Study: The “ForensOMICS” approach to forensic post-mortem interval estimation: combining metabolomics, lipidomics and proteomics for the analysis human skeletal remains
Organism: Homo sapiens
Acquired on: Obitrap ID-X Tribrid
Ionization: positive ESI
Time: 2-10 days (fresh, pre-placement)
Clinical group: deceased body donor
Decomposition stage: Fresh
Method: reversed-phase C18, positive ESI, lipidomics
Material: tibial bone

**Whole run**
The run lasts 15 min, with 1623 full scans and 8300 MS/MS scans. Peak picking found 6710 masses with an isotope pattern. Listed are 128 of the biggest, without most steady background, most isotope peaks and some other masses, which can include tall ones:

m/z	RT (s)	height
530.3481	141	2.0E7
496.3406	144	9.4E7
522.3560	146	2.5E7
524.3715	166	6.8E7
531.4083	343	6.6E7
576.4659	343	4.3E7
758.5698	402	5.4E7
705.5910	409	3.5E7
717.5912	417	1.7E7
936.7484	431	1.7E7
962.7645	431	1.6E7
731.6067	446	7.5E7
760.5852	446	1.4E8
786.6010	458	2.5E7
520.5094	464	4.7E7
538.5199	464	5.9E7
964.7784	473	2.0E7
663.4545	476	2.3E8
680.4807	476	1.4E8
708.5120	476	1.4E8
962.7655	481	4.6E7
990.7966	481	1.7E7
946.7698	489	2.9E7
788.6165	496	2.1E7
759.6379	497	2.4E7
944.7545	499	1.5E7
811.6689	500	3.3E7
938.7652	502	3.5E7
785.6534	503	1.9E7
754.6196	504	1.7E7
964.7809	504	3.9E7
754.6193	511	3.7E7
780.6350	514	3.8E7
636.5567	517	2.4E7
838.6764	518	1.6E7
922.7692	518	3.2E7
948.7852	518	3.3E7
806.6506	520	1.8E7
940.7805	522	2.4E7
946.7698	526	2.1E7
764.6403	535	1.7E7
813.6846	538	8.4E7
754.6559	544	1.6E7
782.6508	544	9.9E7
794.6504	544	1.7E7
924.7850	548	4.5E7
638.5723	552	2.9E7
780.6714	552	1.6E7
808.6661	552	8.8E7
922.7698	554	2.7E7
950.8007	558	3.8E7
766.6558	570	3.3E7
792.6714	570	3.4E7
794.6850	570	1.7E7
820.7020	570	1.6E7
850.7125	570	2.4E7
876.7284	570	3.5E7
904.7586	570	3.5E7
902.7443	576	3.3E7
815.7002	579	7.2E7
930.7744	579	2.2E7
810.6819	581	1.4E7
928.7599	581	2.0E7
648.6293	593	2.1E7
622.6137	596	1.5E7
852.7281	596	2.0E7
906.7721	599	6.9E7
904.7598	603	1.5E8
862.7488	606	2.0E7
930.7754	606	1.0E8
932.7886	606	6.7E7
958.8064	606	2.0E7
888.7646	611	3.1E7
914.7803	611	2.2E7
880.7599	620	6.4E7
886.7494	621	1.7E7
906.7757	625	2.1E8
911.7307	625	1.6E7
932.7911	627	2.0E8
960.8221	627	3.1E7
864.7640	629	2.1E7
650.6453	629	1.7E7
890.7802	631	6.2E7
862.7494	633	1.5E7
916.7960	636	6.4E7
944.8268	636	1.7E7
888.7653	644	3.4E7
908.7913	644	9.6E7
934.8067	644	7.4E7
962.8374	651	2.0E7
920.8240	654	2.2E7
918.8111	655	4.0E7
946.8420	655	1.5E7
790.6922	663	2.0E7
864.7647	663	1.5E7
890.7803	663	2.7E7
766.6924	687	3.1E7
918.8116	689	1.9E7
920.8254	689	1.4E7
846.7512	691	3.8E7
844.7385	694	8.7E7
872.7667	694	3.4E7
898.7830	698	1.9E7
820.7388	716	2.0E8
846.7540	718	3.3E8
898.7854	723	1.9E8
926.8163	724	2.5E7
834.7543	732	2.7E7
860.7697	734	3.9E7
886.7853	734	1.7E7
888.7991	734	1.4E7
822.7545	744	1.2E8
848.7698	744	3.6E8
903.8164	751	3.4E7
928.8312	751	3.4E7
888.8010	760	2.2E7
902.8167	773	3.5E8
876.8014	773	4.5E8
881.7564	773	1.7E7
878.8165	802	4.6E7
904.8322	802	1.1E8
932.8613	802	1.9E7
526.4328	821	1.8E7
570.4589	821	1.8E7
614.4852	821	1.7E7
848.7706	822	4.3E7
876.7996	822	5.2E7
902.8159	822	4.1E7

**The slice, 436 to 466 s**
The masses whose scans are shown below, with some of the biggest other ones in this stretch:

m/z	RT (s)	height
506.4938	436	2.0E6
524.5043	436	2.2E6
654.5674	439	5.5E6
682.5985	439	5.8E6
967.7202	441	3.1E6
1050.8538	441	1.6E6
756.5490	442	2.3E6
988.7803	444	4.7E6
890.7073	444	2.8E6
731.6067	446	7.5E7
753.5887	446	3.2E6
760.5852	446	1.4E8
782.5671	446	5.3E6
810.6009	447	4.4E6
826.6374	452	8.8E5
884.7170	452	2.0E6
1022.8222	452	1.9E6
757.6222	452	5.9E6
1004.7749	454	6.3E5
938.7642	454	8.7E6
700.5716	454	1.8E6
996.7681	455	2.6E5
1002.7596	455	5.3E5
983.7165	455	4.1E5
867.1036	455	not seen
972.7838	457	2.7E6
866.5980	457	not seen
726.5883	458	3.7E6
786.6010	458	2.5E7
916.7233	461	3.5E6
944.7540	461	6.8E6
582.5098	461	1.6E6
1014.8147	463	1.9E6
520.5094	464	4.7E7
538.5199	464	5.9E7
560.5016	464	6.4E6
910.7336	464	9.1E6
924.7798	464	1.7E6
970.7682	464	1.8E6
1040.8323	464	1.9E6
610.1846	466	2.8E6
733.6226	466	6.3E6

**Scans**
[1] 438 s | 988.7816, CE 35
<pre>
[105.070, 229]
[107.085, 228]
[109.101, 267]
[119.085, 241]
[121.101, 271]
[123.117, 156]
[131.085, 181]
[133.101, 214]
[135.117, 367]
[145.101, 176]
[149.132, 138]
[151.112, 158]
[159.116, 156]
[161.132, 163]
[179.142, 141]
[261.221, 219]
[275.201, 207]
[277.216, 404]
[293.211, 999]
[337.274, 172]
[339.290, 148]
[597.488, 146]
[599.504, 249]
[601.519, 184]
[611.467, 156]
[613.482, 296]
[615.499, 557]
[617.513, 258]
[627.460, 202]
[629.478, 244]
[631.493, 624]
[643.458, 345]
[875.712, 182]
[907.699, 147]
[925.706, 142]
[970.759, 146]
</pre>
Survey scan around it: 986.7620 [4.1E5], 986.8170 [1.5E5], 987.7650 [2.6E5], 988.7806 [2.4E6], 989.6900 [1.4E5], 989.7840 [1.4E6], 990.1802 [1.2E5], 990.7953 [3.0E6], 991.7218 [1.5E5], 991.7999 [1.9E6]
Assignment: Tentative composition C59H106NO10+.
Peak formulas, by exact mass:
- 907.699 C57H95O8+
- 875.712 C57H95O6+
- 643.458 C39H63O7+
- 631.493 C39H67O6+
- 629.478 C39H65O6+
- 627.460 C39H63O6+
- 617.513 C39H69O5+
- 615.499 C39H67O5+
- 613.482 C39H65O5+
- 611.467 C39H63O5+
- 601.519 C39H69O4+
- 599.504 C39H67O4+
- 597.488 C39H65O4+
- 339.290 C21H39O3+
- 337.274 C21H37O3+
- 293.211 C18H29O3+
- 277.216 C18H29O2+
- 275.201 C18H27O2+
- 261.221 C18H29O+
- 179.142 C12H19O+
- 161.132 C12H17+
- 159.116 C12H15+
- 151.112 C10H15O+
- 149.132 C11H17+
- 145.101 C11H13+
- 135.117 C10H15+
- 131.085 C10H11+
- 123.117 C9H15+
- 119.085 C9H11+
- 109.101 C8H13+
- 107.085 C8H11+
- 105.070 C8H9+

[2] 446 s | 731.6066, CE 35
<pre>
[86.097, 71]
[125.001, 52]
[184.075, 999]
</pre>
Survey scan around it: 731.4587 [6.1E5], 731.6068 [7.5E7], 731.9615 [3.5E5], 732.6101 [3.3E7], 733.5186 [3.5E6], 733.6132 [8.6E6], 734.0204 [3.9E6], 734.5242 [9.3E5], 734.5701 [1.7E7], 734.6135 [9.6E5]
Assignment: Composition C41H84N2O6P+; not identified further. Estimated probability 1.00.
Peak formulas, by exact mass:
- 184.075 C12H10NO+
- 86.097 C5H12N+

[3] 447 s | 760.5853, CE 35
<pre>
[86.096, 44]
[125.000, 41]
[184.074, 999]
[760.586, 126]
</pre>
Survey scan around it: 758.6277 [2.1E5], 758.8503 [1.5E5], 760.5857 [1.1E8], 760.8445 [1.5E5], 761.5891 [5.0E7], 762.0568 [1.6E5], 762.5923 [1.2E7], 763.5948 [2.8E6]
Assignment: C42H83NO8P+; most likely C42H82NO8P as [M+H]+. No structure assigned. Estimated probability 0.94. Class: Glycerophospholipids.
Peak formulas, by exact mass:
- 760.586 C42H83NO8P+ (precursor)
- 184.074 C5H15NO4P+
- 125.000 C2H6O4P+
- 86.096 C5H12N+

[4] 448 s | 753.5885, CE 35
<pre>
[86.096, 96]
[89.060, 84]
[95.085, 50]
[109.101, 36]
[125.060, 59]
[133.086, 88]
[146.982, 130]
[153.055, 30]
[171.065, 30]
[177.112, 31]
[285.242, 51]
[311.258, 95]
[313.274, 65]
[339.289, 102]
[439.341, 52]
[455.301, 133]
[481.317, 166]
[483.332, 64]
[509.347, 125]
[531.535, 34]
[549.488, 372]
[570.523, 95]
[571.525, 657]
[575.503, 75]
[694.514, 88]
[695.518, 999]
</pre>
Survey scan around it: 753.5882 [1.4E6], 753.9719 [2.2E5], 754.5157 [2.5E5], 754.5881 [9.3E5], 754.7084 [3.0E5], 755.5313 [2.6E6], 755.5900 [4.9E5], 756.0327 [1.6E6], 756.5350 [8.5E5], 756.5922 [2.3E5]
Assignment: Likely the lipid SM 36:1;O2 (C41H83N2O6P, [M+Na]+). Estimated probability 0.84.
Peak formulas, by exact mass:
- 694.514 C38H74NNaO6P+
- 509.347 C26H51N2NaO4P+
- 483.332 C24H49N2NaO4P+
- 481.317 C24H47N2NaO4P+
- 455.301 C22H45N2NaO4P+
- 146.982 C2H5NaO4P+
- 125.060 C7H9O2+
- 95.085 C7H11+
- 86.096 C5H12N+

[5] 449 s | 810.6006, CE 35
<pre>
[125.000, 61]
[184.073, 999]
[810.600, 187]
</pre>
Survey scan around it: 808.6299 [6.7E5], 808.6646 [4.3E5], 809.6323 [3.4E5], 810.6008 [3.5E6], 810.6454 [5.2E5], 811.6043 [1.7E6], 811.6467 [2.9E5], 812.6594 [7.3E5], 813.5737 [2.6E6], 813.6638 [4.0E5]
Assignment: C46H85NO8P+; most likely C46H84NO8P as [M+H]+. No structure assigned. Estimated probability 1.00. Class: Glycerophospholipids.
Peak formulas, by exact mass:
- 810.600 C46H85NO8P+ (precursor)
- 184.073 C5H15NO4P+
- 125.000 C2H6O4P+

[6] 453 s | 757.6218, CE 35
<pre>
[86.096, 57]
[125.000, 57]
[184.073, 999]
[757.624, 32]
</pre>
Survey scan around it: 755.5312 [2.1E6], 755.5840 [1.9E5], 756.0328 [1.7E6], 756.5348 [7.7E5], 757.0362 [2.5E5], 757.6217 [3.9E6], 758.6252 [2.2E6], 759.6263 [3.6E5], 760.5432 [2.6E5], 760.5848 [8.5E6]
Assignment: [M+H]+ of SM 38:2;O2, C43H85N2O6P. Estimated probability 0.96.
Peak formulas, by exact mass:
- 757.624 C43H86N2O6P+ (precursor)
- 184.073 C5H15NO4P+
- 125.000 C2H6O4P+
- 86.096 C5H12N+

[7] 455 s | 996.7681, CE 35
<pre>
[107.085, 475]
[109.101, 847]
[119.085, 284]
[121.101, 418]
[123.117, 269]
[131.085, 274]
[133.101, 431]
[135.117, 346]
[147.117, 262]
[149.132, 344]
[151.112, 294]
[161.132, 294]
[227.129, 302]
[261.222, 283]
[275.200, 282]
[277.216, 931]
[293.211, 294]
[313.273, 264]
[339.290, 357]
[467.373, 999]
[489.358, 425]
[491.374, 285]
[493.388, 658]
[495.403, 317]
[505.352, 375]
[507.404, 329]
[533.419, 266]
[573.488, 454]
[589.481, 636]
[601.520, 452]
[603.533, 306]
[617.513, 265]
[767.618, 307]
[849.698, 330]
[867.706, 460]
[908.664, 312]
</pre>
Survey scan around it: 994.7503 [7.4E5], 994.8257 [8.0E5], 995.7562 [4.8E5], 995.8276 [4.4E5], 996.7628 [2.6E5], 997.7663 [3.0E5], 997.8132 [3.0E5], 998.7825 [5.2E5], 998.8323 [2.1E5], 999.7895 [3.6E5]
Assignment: Low-mass fragments fit 161.132 C12H17+, 149.132 C11H17+, 147.117 C11H15+, 135.117 C10H15+, 131.085 C10H11+, 123.117 C9H15+, 119.085 C9H11+, 109.101 C8H13+, 107.085 C8H11+. No formula scored well. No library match.

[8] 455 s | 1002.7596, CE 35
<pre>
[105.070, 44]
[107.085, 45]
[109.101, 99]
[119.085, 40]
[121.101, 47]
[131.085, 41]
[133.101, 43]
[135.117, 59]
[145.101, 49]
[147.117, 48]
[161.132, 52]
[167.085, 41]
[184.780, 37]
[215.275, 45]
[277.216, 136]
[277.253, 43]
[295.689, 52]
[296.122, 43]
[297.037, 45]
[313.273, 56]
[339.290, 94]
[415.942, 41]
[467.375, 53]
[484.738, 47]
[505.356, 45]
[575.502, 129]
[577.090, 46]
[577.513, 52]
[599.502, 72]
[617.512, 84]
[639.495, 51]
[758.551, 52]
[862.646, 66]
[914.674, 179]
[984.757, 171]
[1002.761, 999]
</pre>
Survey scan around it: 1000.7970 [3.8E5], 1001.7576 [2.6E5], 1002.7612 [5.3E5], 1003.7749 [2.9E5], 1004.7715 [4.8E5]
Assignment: Low-mass fragments fit 161.132 C12H17+, 147.117 C11H15+, 145.101 C11H13+, 135.117 C10H15+, 131.085 C10H11+, 119.085 C9H11+, 109.101 C8H13+, 107.085 C8H11+, 105.070 C8H9+. No formula scored well. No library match.

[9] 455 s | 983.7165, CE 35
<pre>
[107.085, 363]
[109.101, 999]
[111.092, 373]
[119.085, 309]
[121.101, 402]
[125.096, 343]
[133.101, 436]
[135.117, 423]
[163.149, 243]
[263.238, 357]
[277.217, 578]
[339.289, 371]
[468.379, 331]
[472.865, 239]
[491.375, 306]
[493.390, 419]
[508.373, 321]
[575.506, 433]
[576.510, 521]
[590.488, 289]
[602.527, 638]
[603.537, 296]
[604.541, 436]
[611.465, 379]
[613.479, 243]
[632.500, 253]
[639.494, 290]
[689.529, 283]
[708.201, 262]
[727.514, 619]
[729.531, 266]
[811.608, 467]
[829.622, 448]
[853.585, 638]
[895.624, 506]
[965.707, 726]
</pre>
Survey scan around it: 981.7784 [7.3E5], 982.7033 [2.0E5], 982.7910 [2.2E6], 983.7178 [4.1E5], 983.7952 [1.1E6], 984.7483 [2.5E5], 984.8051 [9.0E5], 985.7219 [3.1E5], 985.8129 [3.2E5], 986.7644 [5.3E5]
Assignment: Mass differences fit H2O to 965.707. Low-mass fragments fit 163.149 C12H19+, 135.117 C10H15+, 125.096 C8H13O+, 119.085 C9H11+, 111.092 C6H11N2+, 109.101 C8H13+, 107.085 C8H11+. No formula scored well. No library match. The spectrum may be mixed.

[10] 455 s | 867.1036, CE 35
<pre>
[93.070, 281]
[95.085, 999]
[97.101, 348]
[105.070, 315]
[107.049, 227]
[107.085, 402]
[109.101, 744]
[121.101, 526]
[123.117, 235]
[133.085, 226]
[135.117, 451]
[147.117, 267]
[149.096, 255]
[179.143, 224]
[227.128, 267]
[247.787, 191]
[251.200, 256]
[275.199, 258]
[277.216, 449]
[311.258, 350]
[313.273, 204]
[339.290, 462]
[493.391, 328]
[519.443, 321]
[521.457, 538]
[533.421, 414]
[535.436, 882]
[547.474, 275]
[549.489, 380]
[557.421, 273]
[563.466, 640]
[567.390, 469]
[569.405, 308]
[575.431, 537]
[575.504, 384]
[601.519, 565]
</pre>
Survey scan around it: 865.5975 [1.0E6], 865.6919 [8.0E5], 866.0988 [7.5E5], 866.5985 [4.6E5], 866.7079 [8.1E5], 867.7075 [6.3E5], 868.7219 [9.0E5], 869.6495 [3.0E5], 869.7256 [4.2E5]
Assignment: Low-mass fragments fit 149.096 C10H13O+, 147.117 C11H15+, 135.117 C10H15+, 123.117 C9H15+, 109.101 C8H13+, 107.085 C8H11+, 105.070 C8H9+, 97.101 C7H13+, 95.085 C7H11+, 93.070 C7H9+. No formula scored well. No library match.

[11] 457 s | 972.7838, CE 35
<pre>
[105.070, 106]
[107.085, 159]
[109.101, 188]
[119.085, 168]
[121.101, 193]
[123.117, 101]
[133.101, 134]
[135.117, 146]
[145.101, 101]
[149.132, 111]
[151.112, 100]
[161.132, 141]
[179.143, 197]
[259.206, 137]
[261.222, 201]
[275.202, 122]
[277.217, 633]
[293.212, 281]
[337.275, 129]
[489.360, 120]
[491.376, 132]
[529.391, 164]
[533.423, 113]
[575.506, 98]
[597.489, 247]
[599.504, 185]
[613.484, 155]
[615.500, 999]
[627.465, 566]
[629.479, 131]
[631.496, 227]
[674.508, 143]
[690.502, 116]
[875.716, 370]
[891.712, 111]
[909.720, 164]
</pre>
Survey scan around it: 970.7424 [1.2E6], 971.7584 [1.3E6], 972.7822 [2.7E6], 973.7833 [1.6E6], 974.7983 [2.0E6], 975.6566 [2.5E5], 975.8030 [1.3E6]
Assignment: Low-mass fragments fit 161.132 C12H17+, 151.112 C10H15O+, 149.132 C11H17+, 145.101 C11H13+, 135.117 C10H15+, 123.117 C9H15+, 119.085 C9H11+, 109.101 C8H13+, 107.085 C8H11+, 105.070 C8H9+. No formula scored well. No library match.

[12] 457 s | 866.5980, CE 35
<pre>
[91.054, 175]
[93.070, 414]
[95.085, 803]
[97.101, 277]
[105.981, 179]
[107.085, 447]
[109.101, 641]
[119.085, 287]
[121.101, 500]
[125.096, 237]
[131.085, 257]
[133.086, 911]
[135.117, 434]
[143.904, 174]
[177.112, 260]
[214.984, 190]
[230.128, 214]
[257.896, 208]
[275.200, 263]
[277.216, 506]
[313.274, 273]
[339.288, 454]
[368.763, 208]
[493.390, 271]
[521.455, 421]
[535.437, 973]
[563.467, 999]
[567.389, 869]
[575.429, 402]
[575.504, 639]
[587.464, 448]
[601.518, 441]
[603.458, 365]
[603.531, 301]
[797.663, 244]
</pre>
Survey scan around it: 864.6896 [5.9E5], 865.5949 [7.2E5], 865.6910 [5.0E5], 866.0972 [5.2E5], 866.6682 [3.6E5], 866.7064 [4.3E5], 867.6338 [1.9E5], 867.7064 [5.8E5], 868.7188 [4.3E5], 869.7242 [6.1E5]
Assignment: Low-mass fragments fit 135.117 C10H15+, 131.085 C10H11+, 119.085 C9H11+, 109.101 C8H13+, 107.085 C8H11+, 97.101 C7H13+, 95.085 C7H11+, 93.070 C7H9+, 91.054 C7H7+. No formula scored well. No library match.

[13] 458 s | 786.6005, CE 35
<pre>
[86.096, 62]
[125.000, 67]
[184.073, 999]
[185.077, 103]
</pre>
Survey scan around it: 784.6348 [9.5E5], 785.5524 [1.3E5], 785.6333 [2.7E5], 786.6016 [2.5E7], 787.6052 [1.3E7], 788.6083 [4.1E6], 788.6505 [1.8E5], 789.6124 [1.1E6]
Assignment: Composition C44H85NO8P+; not identified further. Estimated probability 1.00. Class: Glycerophospholipids.
Peak formulas, by exact mass:
- 184.073 C5H15NO4P+
- 125.000 C2H6O4P+
- 86.096 C5H12N+

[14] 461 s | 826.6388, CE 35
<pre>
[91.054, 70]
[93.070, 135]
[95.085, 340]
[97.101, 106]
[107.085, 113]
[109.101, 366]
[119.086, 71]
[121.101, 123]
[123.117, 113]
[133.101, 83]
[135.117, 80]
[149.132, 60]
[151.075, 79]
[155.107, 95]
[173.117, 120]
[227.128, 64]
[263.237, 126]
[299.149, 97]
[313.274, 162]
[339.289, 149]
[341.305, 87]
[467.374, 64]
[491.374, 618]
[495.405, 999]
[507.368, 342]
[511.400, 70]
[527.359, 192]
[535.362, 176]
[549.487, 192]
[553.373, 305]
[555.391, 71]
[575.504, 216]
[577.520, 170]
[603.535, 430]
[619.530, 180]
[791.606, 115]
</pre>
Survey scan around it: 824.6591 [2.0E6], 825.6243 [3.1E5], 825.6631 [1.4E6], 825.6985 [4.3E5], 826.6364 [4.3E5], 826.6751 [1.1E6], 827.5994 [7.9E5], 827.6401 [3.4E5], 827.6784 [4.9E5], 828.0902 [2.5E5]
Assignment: Tentative composition C47H88NO10+. The spectrum may be mixed.
Peak formulas, by exact mass:
- 791.606 C47H83O9+
- 619.530 C39H71O5+
- 603.535 C39H71O4+
- 577.520 C37H69O4+
- 575.504 C37H67O4+
- 555.391 C31H55O8+
- 553.373 C31H53O8+
- 549.487 C35H65O4+
- 527.359 C29H51O8+
- 511.400 C30H55O6+
- 507.368 C30H51O6+
- 495.405 C30H55O5+
- 491.374 C30H51O5+
- 467.374 C28H51O5+
- 341.305 C21H41O3+
- 339.289 C21H39O3+
- 313.274 C19H37O3+
- 299.149 C15H23O6+
- 263.237 C18H31O+
- 227.128 C12H19O4+
- 173.117 C9H17O3+
- 155.107 C9H15O2+
- 151.075 C9H11O2+
- 149.132 C11H17+
- 135.117 C10H15+
- 123.117 C9H15+
- 119.086 C9H11+
- 109.101 C8H13+
- 107.085 C8H11+
- 97.101 C7H13+
- 95.085 C7H11+
- 93.070 C7H9+
- 91.054 C7H7+

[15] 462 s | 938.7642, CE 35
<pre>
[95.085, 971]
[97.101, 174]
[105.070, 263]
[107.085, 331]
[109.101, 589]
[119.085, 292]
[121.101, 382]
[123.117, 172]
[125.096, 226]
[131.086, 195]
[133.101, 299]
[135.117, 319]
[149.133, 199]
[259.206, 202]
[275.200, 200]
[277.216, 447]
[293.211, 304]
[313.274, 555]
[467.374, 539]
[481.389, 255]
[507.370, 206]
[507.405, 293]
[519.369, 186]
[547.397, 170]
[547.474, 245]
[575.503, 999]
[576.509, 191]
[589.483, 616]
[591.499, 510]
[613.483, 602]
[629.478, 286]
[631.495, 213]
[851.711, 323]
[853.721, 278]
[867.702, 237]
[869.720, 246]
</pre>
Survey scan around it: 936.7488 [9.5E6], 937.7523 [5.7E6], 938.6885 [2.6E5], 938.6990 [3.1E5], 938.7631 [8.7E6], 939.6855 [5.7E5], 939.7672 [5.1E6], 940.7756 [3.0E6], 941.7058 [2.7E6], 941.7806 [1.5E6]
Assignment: Low-mass fragments fit 149.133 C11H17+, 135.117 C10H15+, 131.086 C10H11+, 123.117 C9H15+, 119.085 C9H11+, 109.101 C8H13+, 107.085 C8H11+, 105.070 C8H9+, 97.101 C7H13+, 95.085 C7H11+. No formula scored well. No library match.

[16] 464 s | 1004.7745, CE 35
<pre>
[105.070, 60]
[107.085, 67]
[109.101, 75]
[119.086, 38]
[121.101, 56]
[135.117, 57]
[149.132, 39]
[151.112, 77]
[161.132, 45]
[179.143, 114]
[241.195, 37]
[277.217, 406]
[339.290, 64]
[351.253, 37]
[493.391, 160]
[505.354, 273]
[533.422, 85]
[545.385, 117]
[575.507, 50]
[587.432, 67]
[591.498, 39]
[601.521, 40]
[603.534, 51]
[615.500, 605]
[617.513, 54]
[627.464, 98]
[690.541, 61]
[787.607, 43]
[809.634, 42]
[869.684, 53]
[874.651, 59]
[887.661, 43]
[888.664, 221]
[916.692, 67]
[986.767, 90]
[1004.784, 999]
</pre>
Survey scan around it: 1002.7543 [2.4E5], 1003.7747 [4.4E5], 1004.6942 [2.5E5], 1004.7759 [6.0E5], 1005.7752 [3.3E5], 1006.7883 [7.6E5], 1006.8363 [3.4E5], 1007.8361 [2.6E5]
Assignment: Low-mass fragments fit 161.132 C12H17+, 151.112 C10H15O+, 149.132 C11H17+, 135.117 C10H15+, 119.086 C9H11+, 109.101 C8H13+, 107.085 C8H11+, 105.070 C8H9+. No formula scored well. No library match.

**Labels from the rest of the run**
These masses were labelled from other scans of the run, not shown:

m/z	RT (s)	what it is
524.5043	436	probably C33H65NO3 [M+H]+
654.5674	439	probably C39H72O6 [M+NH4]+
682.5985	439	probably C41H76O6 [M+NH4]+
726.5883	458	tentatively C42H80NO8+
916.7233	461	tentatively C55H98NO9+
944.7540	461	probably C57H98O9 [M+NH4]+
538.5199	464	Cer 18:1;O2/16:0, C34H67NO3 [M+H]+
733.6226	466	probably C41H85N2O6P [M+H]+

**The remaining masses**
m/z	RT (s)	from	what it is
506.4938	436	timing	probably [M+H-H2O]+ of the molecule that gives 524.5043 (C33H65NO3)
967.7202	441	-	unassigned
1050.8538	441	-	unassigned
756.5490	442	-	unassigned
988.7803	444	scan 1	tentatively C59H106NO10+
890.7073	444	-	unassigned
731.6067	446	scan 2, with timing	probably [M+H]+ of the molecule that gives 753.5887 (likely SM 36:1;O2)
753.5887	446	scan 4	likely SM 36:1;O2, C41H83N2O6P [M+Na]+
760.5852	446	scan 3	probably C42H82NO8P [M+H]+
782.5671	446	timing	probably [M+Na]+ of the molecule that gives 760.5852 (C42H82NO8P)
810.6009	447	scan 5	probably C46H84NO8P [M+H]+
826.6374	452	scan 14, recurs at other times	tentatively C47H88NO10+ (the spectrum may be mixed) (perhaps background, or a peak's tail)
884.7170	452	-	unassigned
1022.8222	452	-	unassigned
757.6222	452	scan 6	SM 38:2;O2, C43H85N2O6P [M+H]+
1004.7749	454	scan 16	unassigned
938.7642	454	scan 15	unassigned
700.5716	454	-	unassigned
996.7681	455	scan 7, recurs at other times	unassigned (perhaps background, or a peak's tail)
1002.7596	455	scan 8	unassigned
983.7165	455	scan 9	unassigned
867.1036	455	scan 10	unassigned
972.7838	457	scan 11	unassigned
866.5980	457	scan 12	unassigned
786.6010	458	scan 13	C44H85NO8P+
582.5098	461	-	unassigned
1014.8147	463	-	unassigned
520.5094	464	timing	probably [M+H-H2O]+ of the molecule that gives 538.5199 (Cer 18:1;O2/16:0)
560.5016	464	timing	probably [M+Na]+ of the molecule that gives 538.5199 (Cer 18:1;O2/16:0)
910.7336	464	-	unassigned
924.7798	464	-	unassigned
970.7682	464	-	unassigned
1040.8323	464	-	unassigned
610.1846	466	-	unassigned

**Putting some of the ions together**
- At 436 s, 2 masses probably come from one molecule, C33H65NO3: 524.5043 [M+H]+ and 506.4938 [M+H-H2O]+.
- At 446 s, 2 masses probably come from one molecule, likely SM 36:1;O2 (C41H83N2O6P): 753.5887 [M+Na]+ and 731.6067 [M+H]+.
- At 446 s, 2 masses probably come from one molecule, C42H82NO8P: 760.5852 [M+H]+ and 782.5671 [M+Na]+.
- At 464 s, 3 masses probably come from one molecule, Cer 18:1;O2/16:0 (C34H67NO3): 538.5199 [M+H]+, 560.5016 [M+Na]+ and 520.5094 [M+H-H2O]+.